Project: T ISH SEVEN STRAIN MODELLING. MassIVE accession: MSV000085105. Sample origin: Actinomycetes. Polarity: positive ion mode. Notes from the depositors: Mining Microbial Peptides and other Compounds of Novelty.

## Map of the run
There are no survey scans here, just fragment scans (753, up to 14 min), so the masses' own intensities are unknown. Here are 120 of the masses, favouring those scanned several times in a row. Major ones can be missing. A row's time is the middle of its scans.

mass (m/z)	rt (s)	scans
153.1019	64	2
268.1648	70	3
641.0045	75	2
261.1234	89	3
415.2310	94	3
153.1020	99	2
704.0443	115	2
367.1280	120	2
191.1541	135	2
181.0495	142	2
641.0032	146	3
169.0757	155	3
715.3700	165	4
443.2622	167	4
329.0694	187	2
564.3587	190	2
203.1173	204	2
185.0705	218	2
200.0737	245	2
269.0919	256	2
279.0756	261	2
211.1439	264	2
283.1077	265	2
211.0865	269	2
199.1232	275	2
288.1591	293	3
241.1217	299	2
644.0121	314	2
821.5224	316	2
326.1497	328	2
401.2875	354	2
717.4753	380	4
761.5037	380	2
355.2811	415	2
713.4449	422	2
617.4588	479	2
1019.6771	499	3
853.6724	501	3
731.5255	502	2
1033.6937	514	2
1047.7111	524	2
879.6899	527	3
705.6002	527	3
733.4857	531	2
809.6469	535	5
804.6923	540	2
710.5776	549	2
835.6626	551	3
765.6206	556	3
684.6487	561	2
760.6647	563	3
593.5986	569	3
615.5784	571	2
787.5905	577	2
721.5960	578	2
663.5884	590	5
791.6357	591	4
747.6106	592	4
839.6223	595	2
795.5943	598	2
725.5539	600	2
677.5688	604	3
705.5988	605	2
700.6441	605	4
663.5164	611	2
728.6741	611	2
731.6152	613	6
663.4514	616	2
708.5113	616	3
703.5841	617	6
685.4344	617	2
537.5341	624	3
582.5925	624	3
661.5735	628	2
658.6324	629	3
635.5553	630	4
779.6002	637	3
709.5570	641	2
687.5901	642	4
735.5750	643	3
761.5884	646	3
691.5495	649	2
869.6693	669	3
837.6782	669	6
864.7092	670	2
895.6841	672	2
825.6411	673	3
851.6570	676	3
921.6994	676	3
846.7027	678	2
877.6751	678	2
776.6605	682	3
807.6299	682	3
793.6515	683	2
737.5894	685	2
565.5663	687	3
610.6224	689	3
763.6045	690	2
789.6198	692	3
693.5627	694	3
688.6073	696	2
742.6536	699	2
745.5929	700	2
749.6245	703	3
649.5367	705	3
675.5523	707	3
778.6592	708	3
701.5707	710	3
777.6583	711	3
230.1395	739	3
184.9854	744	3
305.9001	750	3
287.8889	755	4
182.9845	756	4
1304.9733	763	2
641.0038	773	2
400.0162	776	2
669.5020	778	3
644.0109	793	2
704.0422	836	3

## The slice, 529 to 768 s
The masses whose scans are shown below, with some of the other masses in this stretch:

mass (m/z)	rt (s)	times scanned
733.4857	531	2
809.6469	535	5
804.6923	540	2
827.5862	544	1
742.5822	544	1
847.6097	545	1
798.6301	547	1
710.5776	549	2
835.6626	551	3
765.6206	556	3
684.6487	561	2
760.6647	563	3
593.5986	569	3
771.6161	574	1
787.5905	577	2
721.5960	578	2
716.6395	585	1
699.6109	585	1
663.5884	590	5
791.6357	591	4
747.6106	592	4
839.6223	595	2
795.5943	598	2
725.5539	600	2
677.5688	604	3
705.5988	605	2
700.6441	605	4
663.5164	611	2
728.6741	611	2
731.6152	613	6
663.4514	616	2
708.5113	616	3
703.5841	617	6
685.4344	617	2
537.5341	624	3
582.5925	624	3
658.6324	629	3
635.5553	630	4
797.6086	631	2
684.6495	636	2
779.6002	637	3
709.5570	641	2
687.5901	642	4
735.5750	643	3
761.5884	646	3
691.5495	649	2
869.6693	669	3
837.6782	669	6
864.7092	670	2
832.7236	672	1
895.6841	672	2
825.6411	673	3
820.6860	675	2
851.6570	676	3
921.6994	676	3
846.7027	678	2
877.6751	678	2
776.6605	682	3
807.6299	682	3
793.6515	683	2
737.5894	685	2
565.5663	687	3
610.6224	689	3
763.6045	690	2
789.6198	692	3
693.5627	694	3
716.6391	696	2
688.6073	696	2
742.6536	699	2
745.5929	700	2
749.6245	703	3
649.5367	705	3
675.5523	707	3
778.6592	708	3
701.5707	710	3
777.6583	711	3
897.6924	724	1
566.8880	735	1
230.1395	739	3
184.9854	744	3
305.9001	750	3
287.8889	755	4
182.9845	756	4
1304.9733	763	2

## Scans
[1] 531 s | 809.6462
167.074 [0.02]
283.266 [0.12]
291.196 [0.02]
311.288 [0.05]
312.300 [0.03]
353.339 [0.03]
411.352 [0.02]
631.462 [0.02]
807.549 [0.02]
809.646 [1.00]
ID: Tentative composition C46H90NaO9+. Another ion of the same compound would help confirm this.

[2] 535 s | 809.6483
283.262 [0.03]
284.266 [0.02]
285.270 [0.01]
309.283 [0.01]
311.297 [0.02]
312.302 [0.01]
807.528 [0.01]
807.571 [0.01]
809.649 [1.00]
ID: Tentative composition C46H90NaO9+. Another ion of the same compound would help confirm this.

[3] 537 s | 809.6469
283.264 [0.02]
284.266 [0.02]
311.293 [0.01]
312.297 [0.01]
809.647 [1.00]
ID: [M+Na]+ of C46H90O9; a weak lead is CCCCCCCCCCCCCCCCCC(=O)OCCOCCOCCOCCOCCOCCOC(=O)CCCCCCCCCCCCCCC or something close to it. Another ion of the same compound would help confirm this.
Peaks:
- 283.264: C18H35O2+
- 311.293: C20H39O2+
- 809.647: C46H90NaO9+ (precursor)

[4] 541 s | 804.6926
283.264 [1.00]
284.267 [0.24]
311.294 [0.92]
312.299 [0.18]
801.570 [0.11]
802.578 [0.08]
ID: Likely CCCCCCCCCCCCCCCCCC(=O)OCCOCCOCCOCCOCCOCCOC(=O)CCCCCCCCCCCCCCC or a close isomer (C46H90O9, [M+NH4]+).
Peaks:
- 283.264: C18H35O2+
- 311.294: C20H39O2+

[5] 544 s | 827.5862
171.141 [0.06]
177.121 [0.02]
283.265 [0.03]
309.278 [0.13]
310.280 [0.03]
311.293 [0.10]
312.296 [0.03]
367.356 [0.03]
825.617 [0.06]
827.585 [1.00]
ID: No formula scored well. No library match.

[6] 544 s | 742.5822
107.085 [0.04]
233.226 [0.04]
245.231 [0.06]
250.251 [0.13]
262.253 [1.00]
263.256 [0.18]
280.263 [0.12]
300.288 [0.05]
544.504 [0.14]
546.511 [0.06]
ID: C42H80NO9+; most likely C42H79NO9 as [M+H]+. No structure assigned.
Peaks:
- 107.085: C8H11+
- 233.226: C17H29+
- 250.251: C17H32N+
- 262.253: C18H32N+
- 280.263: C18H34NO+
- 300.288: C18H38NO2+
- 546.511: C32H68NO5+ loss of C10H12O4

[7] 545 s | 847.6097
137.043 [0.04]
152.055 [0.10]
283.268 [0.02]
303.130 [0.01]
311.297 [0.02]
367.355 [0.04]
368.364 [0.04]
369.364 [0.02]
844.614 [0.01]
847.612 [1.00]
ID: Tentative composition C44H88NaO13+. Another ion of the same compound would help confirm this.

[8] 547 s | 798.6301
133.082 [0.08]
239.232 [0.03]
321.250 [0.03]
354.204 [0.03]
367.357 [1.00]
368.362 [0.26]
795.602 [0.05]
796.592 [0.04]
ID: C42H88NO12+; most likely C42H84O12 as [M+NH4]+. No structure assigned. This scan alone may not settle the call.
Chance of each structure for C42H84O12 [M+NH4]+:
- CCCCCCCCCCCCCCCCCCCCCC(=O)OCCOCCOCCOCCOCCOCCOCCOCCOCCOCCO (in silico) (16%)
- not listed (84%)
Peaks:
- 367.357: C24H47O2+

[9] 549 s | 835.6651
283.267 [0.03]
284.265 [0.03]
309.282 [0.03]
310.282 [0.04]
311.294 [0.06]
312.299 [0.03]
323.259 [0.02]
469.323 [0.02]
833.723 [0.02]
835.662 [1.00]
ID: No formula scored well. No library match.

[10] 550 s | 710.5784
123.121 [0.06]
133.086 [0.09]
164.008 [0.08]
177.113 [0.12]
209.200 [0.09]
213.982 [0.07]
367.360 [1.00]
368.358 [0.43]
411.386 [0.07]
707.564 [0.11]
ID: The ion is C38H80NO10+. This scan alone may not settle the call.

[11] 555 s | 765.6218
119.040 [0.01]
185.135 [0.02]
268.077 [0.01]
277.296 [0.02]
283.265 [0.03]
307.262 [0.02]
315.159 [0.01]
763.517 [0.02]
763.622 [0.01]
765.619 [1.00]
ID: Tentative composition C44H86NaO8+. Another ion of the same compound would help confirm this.

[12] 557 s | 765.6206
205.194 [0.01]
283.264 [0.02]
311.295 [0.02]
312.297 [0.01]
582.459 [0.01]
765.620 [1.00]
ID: [M+Na]+ of C44H86O8; a weak lead is CCCCCCCCCCCCCCCCCC(=O)OCCOCCOCCOCCOCCOC(=O)CCCCCCCCCCCCCCC or something close to it. Another ion of the same compound would help confirm this.
Peaks:
- 205.194: C15H25+
- 283.264: C18H35O2+
- 311.295: C20H39O2+
- 765.620: C44H86NaO8+ (precursor)

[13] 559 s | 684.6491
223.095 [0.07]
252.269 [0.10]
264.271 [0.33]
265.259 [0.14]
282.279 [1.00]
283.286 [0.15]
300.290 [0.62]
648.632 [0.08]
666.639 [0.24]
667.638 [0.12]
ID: C42H86NO5+; most likely C42H85NO5 as [M+H]+. No structure assigned.
Peaks:
- 252.269: C17H34N+
- 282.279: C18H36NO+
- 300.290: C18H38NO2+
- 648.632: C42H82NO3+ loss of 2 H2O
- 666.639: C42H84NO4+ loss of H2O

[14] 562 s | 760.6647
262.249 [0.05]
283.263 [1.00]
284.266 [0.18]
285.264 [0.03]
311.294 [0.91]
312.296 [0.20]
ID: Likely CCCCCCCCCCCCCCCCCC(=O)OCCOCCOCCOCCOCCOC(=O)CCCCCCCCCCCCCCC or a close isomer (C44H86O8, [M+NH4]+).
Peaks:
- 283.263: C18H35O2+
- 311.294: C20H39O2+

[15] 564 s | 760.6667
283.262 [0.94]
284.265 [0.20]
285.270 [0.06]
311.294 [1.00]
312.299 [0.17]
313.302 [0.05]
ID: Likely CCCCCCCCCCCCCCCCCC(=O)OCCOCCOCCOCCOCCOC(=O)CCCCCCCCCCCCCCC or a close isomer (C44H86O8, [M+NH4]+). Likely class: Glycerolipids.
Peaks:
- 283.262: C18H35O2+
- 311.294: C20H39O2+

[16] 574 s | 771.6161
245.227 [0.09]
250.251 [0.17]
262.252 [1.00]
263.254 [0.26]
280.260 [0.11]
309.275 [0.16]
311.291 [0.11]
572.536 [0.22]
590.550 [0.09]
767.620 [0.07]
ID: Likely the lipid HexCer 38:2;O3 (C44H83NO9, [M+H]+). The selected precursor is its M+1 isotope peak.

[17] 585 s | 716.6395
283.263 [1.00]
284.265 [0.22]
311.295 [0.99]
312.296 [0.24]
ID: Likely CCCCCCCCCCCCCCCCCC(=O)OCCOCCOCCOCCOC(=O)CCCCCCCCCCCCCCC or a close isomer (C42H82O7, [M+NH4]+). Likely class: Glycerolipids.
Peaks:
- 283.263: C18H35O2+
- 311.295: C20H39O2+

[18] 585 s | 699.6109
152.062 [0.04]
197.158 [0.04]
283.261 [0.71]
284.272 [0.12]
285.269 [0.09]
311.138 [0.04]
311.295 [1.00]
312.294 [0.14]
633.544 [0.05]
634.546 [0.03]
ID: Appears at about the same time as scan 17, and the two masses fit one molecule, C42H82O7, as [M+NH4]+ there and [M+H]+ here. [M+H]+ of C42H82O7; a weak lead is CCCCCCCCCCCCCCCCCC(=O)OCCOCCOCCOCCOC(=O)CCCCCCCCCCCCCCC or something close to it.
Peaks:
- 283.261: C18H35O2+
- 311.295: C20H39O2+
- 633.544: C40H73O5+

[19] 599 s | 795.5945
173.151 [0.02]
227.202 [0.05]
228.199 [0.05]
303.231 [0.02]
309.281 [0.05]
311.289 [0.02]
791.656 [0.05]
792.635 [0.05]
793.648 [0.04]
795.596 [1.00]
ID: No formula scored well. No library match.

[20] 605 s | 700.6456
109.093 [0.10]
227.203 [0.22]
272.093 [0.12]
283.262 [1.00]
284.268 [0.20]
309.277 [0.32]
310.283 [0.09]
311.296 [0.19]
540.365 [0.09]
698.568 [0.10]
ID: Tentative composition C42H86NO6+.
Peaks:
- 283.262: C18H35O2+
- 309.277: C20H37O2+
- 311.296: C20H39O2+

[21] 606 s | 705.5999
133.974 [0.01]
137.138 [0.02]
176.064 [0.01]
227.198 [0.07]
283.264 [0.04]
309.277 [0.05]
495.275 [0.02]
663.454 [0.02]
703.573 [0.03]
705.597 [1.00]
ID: Tentative composition C42H82NaO6+. Another ion of the same compound would help confirm this.

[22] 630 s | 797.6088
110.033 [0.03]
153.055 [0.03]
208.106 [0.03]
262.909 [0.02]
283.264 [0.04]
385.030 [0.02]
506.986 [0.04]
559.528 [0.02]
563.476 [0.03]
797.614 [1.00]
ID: Tentative composition C44H86NaO10+. Another ion of the same compound would help confirm this.

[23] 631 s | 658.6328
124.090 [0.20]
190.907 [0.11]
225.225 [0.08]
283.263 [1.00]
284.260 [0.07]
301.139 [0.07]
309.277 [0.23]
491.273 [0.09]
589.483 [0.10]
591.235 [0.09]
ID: Candidate ion formulas, none certain: C40H84NO5+ 0.12. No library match.

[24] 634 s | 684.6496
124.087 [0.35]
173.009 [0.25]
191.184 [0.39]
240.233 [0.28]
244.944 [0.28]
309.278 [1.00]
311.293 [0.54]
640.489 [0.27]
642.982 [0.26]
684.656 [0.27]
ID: Tentative composition C42H86NO5+. Much of the strong signal is not assigned to this ion.

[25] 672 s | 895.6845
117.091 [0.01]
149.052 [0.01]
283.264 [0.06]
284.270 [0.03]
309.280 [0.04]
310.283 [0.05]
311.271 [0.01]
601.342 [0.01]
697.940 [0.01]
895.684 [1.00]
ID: Tentative composition C50H96NaO11+. Another ion of the same compound would help confirm this.
Peaks:
- 117.091: C6H13O2+
- 283.264: C18H35O2+
- 309.280: C20H37O2+
- 895.684: C50H96NaO11+ (precursor)

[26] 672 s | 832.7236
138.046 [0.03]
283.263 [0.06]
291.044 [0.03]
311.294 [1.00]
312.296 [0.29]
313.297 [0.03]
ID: Tentative composition C48H98NO9+.
Chance of each structure for C48H94O9 [M+NH4]+:
- CCCCCCCCCCCCCCCCCC(=O)OCCOCCOCCOCCOCCOCCOC(=O)CCCCCCCCCCCCCCCCC (51%)
- not listed (49%)
Peaks:
- 283.263: C18H35O2+
- 311.294: C20H39O2+

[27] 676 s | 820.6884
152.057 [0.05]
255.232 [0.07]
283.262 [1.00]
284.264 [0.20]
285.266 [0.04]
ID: [M+NH4]+ of C46H90O10; a weak lead is CCCCCCCCCCCCCCCC(=O)OCCOCCOCCOCCOCCOCCOCCOC(=O)CCCCCCCCCCCCCCC or something close to it.
Peaks:
- 255.232: C16H31O2+
- 283.262: C18H35O2+

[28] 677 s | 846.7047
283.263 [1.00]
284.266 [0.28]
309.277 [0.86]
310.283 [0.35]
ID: C48H96NO10+; most likely C48H92O10 as [M+NH4]+. No structure assigned.
Chance of each structure for C48H92O10 [M+NH4]+:
- CCCCCCCCC=CCCCCCCCC(=O)OCCOCCOCCOCCOCCOCCOCCOC(=O)CCCCCCCCCCCCCCC (in silico) (22%)
- not listed (78%)
Peaks:
- 283.263: C18H35O2+
- 309.277: C20H37O2+

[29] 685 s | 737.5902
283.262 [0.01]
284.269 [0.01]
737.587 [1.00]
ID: Tentative composition C44H81O8+. Another ion of the same compound would help confirm this.
Peaks:
- 283.262: C18H35O2+
- 737.587: C44H81O8+ (precursor)

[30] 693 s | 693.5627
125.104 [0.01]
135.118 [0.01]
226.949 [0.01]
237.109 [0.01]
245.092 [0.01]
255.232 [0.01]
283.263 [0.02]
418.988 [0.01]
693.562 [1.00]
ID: C40H78NaO7+; most likely C40H78O7 as [M+Na]+. No structure assigned. Another ion of the same compound would help confirm this.
Peaks:
- 135.118: C10H15+
- 237.109: C11H18NaO4+
- 255.232: C16H31O2+
- 283.263: C18H35O2+
- 693.562: C40H78NaO7+ (precursor)

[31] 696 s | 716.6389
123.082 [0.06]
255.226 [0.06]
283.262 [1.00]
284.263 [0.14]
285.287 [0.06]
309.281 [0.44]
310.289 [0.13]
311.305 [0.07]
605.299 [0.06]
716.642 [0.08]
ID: Tentative composition C42H86NO7+.
Peaks:
- 283.262: C18H35O2+
- 716.642: C42H86NO7+ (precursor)

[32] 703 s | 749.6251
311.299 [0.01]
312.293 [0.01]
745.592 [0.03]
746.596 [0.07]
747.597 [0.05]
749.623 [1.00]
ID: Tentative composition C44H86NaO7+. Another ion of the same compound would help confirm this.

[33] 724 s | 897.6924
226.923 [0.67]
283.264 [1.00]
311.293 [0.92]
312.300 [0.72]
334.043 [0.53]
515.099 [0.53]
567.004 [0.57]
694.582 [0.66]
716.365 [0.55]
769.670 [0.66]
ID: Tentative composition C50H98NaO11+. Another ion of the same compound would help confirm this.

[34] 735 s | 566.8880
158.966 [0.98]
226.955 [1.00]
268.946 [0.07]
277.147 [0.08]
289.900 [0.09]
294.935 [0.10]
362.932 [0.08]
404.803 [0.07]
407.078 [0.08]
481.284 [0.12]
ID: Likely salt cluster ion.

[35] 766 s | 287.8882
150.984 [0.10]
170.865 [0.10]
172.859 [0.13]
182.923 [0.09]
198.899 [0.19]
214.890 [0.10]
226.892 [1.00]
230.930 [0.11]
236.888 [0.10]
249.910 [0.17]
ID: Likely inorganic or metal-containing ion. This scan alone may not settle the call.

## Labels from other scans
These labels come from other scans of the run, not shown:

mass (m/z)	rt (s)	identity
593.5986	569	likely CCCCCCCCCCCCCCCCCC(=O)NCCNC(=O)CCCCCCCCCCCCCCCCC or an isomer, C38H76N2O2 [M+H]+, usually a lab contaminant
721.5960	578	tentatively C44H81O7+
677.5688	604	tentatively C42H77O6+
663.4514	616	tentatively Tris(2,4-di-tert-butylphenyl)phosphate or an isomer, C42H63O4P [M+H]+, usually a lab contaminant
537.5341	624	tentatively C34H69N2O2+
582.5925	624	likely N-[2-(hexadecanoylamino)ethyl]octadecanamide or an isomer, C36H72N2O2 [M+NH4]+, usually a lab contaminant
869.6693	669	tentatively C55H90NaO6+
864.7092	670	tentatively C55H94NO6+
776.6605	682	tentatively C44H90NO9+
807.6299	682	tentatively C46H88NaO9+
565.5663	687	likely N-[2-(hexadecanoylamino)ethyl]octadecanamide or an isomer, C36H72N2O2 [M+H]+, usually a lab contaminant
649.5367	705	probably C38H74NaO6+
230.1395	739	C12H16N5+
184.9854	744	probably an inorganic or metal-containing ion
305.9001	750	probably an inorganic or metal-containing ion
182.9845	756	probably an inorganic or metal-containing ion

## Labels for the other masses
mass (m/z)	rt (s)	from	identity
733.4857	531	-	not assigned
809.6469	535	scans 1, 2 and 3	tentatively CCCCCCCCCCCCCCCCCC(=O)OCCOCCOCCOCCOCCOCCOC(=O)CCCCCCCCCCCCCCC or an isomer, C46H90O9 [M+Na]+, usually a lab contaminant
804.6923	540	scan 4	likely CCCCCCCCCCCCCCCCCC(=O)OCCOCCOCCOCCOCCOCCOC(=O)CCCCCCCCCCCCCCC or an isomer, C46H90O9 [M+NH4]+, usually a lab contaminant
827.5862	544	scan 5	not assigned
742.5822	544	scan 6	probably C42H79NO9 [M+H]+
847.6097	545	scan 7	tentatively C44H88NaO13+
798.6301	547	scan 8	probably C42H84O12 [M+NH4]+
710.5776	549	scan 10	probably C38H80NO10+
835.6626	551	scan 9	not assigned
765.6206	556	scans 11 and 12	tentatively CCCCCCCCCCCCCCCCCC(=O)OCCOCCOCCOCCOCCOC(=O)CCCCCCCCCCCCCCC or an isomer, C44H86O8 [M+Na]+, usually a lab contaminant
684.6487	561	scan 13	probably C42H85NO5 [M+H]+
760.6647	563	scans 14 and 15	likely CCCCCCCCCCCCCCCCCC(=O)OCCOCCOCCOCCOCCOC(=O)CCCCCCCCCCCCCCC or an isomer, C44H86O8 [M+NH4]+, usually a lab contaminant
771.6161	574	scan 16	perhaps an isotope peak of C44H84NO9+
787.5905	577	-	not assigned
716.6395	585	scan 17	likely CCCCCCCCCCCCCCCCCC(=O)OCCOCCOCCOCCOC(=O)CCCCCCCCCCCCCCC or an isomer, C42H82O7 [M+NH4]+, usually a lab contaminant
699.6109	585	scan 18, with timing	probably [M+H]+ of the molecule that gives 716.6395 (C42H82O7), usually a lab contaminant
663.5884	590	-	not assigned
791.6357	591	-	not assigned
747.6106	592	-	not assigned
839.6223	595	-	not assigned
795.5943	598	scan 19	not assigned
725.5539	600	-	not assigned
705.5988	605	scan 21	tentatively C42H82NaO6+
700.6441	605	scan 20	tentatively C42H86NO6+
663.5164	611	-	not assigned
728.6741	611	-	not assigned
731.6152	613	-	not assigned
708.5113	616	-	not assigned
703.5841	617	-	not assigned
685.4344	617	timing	probably [M+Na]+ of the molecule that gives 663.4514 (tentatively Tris(2,4-di-tert-butylphenyl)phosphate or an isomer), usually a lab contaminant
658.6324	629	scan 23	not assigned
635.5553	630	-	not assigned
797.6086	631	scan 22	tentatively C44H86NaO10+
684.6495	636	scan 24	tentatively C42H86NO5+ (the spectrum may be mixed)
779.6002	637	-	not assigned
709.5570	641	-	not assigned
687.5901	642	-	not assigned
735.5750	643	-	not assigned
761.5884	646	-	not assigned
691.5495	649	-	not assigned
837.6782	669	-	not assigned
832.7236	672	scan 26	tentatively C48H98NO9+
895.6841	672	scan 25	tentatively C50H96NaO11+
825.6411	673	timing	probably [M+Na]+ of the molecule that gives 820.6860 (C46H90O10), usually a lab contaminant
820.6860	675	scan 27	tentatively CCCCCCCCCCCCCCCC(=O)OCCOCCOCCOCCOCCOCCOCCOC(=O)CCCCCCCCCCCCCCC or an isomer, C46H90O10 [M+NH4]+, usually a lab contaminant
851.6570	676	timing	probably [M+Na]+ of the molecule that gives 846.7027 (C48H92O10)
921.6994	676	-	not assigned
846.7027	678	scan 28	probably C48H92O10 [M+NH4]+
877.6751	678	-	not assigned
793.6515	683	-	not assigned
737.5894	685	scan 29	tentatively C44H81O8+
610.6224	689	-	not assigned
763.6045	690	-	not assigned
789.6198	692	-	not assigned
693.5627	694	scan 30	probably C40H78O7 [M+Na]+
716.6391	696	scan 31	tentatively C42H86NO7+
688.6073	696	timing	probably [M+NH4]+ of the molecule that gives 693.5627 (C40H78O7)
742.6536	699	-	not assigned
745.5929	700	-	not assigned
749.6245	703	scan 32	tentatively C44H86NaO7+
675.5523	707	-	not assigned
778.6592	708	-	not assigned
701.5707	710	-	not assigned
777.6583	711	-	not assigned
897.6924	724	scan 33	tentatively C50H98NaO11+
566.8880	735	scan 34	probably a salt cluster ion
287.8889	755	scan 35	probably an inorganic or metal-containing ion
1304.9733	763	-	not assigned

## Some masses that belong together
- At 585 s, 2 masses probably come from one molecule, likely CCCCCCCCCCCCCCCCCC(=O)OCCOCCOCCOCCOC(=O)CCCCCCCCCCCCCCC or an isomer (C42H82O7), usually a lab contaminant: 716.6395 [M+NH4]+ and 699.6109 [M+H]+.
- At 616 s, 2 masses probably come from one molecule, tentatively Tris(2,4-di-tert-butylphenyl)phosphate or an isomer (C42H63O4P), usually a lab contaminant: 663.4514 [M+H]+ and 685.4344 [M+Na]+.
- At 675 s, 2 masses probably come from one molecule, tentatively CCCCCCCCCCCCCCCC(=O)OCCOCCOCCOCCOCCOCCOCCOC(=O)CCCCCCCCCCCCCCC or an isomer (C46H90O10), usually a lab contaminant: 820.6860 [M+NH4]+ and 825.6411 [M+Na]+.
- At 678 s, 2 masses probably come from one molecule, C48H92O10: 846.7027 [M+NH4]+ and 851.6570 [M+Na]+.
- At 694 s, 2 masses probably come from one molecule, C40H78O7: 693.5627 [M+Na]+ and 688.6073 [M+NH4]+.